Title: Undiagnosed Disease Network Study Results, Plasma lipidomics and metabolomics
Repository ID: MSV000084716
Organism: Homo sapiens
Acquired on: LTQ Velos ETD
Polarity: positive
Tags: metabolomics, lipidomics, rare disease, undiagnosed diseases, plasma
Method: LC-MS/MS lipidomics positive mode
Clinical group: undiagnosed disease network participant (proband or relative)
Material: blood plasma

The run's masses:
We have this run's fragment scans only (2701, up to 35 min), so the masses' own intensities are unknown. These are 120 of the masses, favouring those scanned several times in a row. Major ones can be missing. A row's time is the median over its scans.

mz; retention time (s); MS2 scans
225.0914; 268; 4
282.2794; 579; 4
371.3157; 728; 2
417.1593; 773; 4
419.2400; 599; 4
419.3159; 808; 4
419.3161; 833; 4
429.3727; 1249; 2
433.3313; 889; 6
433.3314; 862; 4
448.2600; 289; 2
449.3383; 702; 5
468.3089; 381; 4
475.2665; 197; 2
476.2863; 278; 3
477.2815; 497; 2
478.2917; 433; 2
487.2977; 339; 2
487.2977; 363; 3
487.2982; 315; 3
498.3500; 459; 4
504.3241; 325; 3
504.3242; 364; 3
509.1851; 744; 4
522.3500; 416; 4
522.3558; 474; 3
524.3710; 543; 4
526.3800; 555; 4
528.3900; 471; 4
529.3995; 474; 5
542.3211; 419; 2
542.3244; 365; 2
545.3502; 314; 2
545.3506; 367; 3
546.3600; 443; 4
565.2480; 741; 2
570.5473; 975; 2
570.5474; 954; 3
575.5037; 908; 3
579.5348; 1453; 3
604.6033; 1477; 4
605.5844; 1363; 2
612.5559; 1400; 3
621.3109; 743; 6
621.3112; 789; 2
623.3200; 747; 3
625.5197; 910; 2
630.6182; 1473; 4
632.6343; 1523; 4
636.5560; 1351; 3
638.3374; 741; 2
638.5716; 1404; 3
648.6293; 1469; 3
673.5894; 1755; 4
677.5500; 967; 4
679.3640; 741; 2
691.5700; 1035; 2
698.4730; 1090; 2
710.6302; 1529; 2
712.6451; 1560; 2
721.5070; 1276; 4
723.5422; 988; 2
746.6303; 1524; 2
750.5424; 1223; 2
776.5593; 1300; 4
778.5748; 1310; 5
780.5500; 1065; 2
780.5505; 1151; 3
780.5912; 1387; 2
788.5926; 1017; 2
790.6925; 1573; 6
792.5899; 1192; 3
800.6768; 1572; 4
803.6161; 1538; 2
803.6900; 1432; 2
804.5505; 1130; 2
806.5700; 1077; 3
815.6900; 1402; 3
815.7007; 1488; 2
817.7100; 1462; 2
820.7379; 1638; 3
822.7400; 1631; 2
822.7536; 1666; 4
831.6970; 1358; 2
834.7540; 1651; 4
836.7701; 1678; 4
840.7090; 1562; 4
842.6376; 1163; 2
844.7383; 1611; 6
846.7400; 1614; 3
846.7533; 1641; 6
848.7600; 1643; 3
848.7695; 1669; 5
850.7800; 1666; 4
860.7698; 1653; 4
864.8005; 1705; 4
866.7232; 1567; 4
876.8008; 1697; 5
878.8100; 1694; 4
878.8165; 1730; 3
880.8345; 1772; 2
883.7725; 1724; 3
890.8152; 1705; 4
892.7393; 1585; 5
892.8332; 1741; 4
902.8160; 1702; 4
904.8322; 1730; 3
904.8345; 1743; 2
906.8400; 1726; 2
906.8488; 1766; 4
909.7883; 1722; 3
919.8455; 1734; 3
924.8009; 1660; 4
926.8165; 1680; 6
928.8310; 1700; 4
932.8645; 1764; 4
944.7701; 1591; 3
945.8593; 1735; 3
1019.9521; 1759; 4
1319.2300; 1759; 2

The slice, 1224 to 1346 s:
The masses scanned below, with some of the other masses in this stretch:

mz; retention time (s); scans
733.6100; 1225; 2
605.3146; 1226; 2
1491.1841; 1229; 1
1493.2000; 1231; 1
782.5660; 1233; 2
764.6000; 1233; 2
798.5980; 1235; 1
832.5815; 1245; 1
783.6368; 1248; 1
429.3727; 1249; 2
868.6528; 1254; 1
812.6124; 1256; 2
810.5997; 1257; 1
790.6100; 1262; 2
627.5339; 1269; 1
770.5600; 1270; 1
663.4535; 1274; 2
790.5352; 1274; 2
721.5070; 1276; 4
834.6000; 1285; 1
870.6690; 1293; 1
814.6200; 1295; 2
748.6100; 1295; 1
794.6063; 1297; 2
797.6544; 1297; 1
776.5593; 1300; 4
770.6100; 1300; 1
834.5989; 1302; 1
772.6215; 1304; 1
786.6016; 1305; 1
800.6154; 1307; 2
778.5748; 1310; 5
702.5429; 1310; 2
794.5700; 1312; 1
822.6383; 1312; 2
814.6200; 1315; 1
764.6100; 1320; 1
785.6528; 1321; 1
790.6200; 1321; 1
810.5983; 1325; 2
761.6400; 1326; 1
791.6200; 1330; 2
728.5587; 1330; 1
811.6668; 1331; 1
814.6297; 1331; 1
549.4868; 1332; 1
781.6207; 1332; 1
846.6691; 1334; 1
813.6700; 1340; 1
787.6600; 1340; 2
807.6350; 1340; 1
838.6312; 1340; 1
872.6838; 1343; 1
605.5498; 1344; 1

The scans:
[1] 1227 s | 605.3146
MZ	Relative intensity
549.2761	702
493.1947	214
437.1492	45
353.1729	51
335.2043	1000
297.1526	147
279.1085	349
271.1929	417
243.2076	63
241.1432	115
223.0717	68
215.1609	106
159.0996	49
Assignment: Ion formula C33H51O6P2+; adduct and structure open. This scan alone may not settle the call.

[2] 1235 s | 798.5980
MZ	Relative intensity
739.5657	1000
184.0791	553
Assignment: Ion formula probably C45H85NO8P+. Estimated probability 0.80. Likely class: Glycerophospholipids. This scan alone may not settle the call.
Peaks: m/z 739.5657 C43H80O7P+ (loss of C2H5NO)

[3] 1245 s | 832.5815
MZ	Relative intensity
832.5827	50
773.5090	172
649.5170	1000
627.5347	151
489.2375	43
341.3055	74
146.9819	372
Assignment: A weak lead: PC 38:4, C46H84NO8P, [M+Na]+. Estimated probability 0.50.
Peaks: m/z 832.5827 precursor; m/z 773.5090 C43H75NaO8P+ (loss of C3H9N); m/z 489.2375 C25H39NaO6P+; m/z 341.3055 C21H41O3+; m/z 146.9819 C2H5NaO4P+

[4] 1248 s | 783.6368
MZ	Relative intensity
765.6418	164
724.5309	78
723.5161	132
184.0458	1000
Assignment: Ion formula probably C45H88N2O6P+. This scan alone may not settle the call. Much of the strong signal is not assigned to this ion.

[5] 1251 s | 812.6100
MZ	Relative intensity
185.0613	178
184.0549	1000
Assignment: Ion formula probably C46H85NO8P+. The selected precursor is its M+2 isotope peak.

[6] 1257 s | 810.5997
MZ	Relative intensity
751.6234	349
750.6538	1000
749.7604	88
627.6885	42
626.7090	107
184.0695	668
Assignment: Ion formula probably C46H85NO8P+. Much of the strong signal is not assigned to this ion.

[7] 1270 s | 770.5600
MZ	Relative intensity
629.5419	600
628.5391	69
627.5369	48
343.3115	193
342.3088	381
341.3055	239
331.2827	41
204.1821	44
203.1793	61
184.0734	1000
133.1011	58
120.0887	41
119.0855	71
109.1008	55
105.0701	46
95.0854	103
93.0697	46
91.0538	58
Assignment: Losses from the precursor: C2H8NO4P to 629.5419. Small ions: 133.1011 C10H13+, 119.0855 C9H11+, 109.1008 C8H13+, 95.0854 C7H11+, 91.0538 C7H7+.

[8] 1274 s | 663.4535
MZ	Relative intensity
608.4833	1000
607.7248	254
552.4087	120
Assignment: Ion formula C42H64O4P+; adduct and structure open. This scan alone may not settle the call.

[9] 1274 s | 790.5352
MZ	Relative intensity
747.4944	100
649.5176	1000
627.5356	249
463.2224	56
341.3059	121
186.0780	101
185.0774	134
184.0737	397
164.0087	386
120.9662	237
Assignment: Ion formula probably C43H78NNaO8P+. Estimated probability 0.78. Likely class: Glycerophospholipids. This scan alone may not settle the call.
Peaks: m/z 747.4944 C41H73NaO8P+ (loss of C2H5N); m/z 463.2224 C23H37NaO6P+; m/z 341.3059 C21H41O3+; m/z 164.0087 C2H8NNaO4P+

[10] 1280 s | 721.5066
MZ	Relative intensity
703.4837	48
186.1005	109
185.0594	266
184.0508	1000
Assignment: Ion formula probably C38H73O12+. This scan alone may not settle the call.

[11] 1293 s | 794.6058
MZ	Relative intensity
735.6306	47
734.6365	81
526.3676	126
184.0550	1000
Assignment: Ion formula probably C46H85NO7P+. This scan alone may not settle the call. Much of the strong signal is not assigned to this ion.

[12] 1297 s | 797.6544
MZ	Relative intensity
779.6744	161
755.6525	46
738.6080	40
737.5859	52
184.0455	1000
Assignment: Ion formula probably C46H90N2O6P+. This scan alone may not settle the call. Much of the strong signal is not assigned to this ion.

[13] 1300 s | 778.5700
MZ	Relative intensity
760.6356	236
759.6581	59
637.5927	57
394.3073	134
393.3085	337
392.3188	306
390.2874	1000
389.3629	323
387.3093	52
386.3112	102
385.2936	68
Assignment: Ion formula probably C45H81NO7P+. This scan alone may not settle the call.

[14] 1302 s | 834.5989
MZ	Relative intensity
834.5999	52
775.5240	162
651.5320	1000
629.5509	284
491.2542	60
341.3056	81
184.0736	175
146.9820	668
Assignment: Ion formula probably C46H86NNaO8P+. Estimated probability 0.59. Likely class: Glycerophospholipids.
Peaks: m/z 834.5999 precursor; m/z 775.5240 C43H77NaO8P+ (loss of C3H9N); m/z 491.2542 C25H41NaO6P+; m/z 341.3056 C21H41O3+; m/z 146.9820 C2H5NaO4P+

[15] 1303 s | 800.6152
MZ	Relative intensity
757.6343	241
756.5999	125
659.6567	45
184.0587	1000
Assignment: Ion formula probably C45H87NO8P+.

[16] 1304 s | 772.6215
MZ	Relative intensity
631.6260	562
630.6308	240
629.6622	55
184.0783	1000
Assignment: Ion formula probably C44H87NO7P+. Much of the strong signal is not assigned to this ion.

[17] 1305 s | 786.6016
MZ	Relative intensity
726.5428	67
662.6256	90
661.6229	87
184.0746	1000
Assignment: Level 3: PC 36:2 | C44H84NO8P | [M+H]+.
Peaks: m/z 726.5428 C41H77NO7P+ (loss of C3H8O)

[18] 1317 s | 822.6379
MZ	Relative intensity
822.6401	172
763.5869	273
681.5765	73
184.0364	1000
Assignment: Likely the lipid PC O-40:5 (C48H88NO7P, [M+H]+). This scan alone may not settle the call. Estimated probability 0.84.
Peaks: m/z 822.6401 precursor; m/z 763.5869 C45H82NO6P+•; m/z 184.0364 C4H11NO5P+

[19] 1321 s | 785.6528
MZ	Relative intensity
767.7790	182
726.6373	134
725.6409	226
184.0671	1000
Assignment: Ion formula C45H90N2O6P+; adduct and structure open. This scan alone may not settle the call. Much of the strong signal is not assigned to this ion.

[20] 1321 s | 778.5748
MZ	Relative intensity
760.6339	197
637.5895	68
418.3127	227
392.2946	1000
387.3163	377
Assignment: Ion formula probably C45H81NO7P+. Estimated probability 0.82. Likely class: Glycerophospholipids.
Peaks: m/z 637.5895 C44H77O2+; m/z 418.3127 C29H40NO+; m/z 392.2946 C27H38NO+

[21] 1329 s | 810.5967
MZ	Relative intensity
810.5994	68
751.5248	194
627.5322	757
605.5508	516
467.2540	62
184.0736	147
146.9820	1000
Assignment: Ion formula probably C44H86NNaO8P+. This scan alone may not settle the call. Estimated probability 0.88.
Peaks: m/z 810.5994 precursor; m/z 751.5248 C41H77NaO8P+ (loss of C3H9N); m/z 467.2540 C23H41NaO6P+; m/z 146.9820 C2H5NaO4P+

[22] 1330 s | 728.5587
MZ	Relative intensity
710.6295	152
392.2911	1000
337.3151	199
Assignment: Ion formula probably C41H79NO7P+. Estimated probability 0.82. Likely class: Glycerophospholipids.
Peaks: m/z 392.2911 C20H43NO4P+

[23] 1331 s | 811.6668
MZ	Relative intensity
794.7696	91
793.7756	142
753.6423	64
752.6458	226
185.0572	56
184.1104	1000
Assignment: A weak lead: SM 42:3;O2, C47H91N2O6P, [M+H]+. This scan alone may not settle the call. Estimated probability 0.63.
Peaks: m/z 185.0572 C5H14O5P+; m/z 184.1104 C6H19NO3P+

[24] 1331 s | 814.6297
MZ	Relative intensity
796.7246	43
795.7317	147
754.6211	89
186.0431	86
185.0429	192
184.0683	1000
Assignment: Ion formula probably C46H89NO8P+. This scan alone may not settle the call. Much of the strong signal is not assigned to this ion.

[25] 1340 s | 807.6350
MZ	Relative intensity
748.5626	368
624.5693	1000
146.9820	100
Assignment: A weak lead: SM 40:2;O2, C45H89N2O6P, [M+Na]+. Estimated probability 0.51.
Peaks: m/z 748.5626 C42H80NNaO6P+ (loss of C3H9N); m/z 146.9820 C2H5NaO4P+

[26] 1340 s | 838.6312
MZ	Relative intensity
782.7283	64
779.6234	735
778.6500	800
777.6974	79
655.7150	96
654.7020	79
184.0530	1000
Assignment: Ion formula probably C48H89NO8P+. This scan alone may not settle the call. Estimated probability 0.71.

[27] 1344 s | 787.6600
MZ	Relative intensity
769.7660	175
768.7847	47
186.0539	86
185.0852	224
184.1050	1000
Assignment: Ion formula probably C45H90N2O6P+. The selected precursor is its M+2 isotope peak.

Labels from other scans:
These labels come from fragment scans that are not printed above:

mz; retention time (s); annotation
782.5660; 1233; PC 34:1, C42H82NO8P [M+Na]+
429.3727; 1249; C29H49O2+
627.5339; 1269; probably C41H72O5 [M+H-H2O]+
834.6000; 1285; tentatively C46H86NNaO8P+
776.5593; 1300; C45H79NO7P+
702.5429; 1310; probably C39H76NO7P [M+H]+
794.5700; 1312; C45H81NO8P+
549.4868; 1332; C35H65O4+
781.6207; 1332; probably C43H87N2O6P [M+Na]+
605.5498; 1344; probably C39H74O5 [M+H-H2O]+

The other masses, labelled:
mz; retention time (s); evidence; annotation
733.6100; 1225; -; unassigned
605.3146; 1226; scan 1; probably C33H51O6P2+
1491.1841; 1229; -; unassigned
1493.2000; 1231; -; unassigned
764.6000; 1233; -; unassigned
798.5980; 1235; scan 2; tentatively C45H85NO8P+
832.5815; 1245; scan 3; tentatively PC 38:4, C46H84NO8P [M+Na]+
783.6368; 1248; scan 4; tentatively C45H88N2O6P+ (the spectrum may be mixed)
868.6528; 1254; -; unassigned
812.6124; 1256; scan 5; perhaps an isotope peak of C46H85NO8P+
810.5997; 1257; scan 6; tentatively C46H85NO8P+ (the spectrum may be mixed)
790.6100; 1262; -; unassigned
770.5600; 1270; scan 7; unassigned
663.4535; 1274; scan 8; probably C42H64O4P+
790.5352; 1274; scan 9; tentatively C43H78NNaO8P+
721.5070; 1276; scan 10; tentatively C38H73O12+
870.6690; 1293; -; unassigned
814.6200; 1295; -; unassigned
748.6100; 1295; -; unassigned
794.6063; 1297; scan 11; tentatively C46H85NO7P+ (the spectrum may be mixed)
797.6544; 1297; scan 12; tentatively C46H90N2O6P+ (the spectrum may be mixed)
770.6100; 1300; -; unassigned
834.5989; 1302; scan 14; tentatively C46H86NNaO8P+
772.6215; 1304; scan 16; tentatively C44H87NO7P+ (the spectrum may be mixed)
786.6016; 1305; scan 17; PC 36:2, C44H84NO8P [M+H]+
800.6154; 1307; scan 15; tentatively C45H87NO8P+
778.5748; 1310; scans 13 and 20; tentatively C45H81NO7P+
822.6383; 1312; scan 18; likely PC O-40:5, C48H88NO7P [M+H]+
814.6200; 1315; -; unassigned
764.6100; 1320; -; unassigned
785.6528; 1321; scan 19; probably C45H90N2O6P+ (the spectrum may be mixed)
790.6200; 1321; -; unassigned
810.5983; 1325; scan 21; tentatively C44H86NNaO8P+
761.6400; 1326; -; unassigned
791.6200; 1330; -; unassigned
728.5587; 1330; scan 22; tentatively C41H79NO7P+
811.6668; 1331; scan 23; tentatively SM 42:3;O2, C47H91N2O6P [M+H]+
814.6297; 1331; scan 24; tentatively C46H89NO8P+ (the spectrum may be mixed)
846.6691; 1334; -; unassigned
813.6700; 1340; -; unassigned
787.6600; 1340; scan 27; perhaps an isotope peak of C45H90N2O6P+
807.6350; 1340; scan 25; tentatively SM 40:2;O2, C45H89N2O6P [M+Na]+
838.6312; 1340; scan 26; tentatively C48H89NO8P+
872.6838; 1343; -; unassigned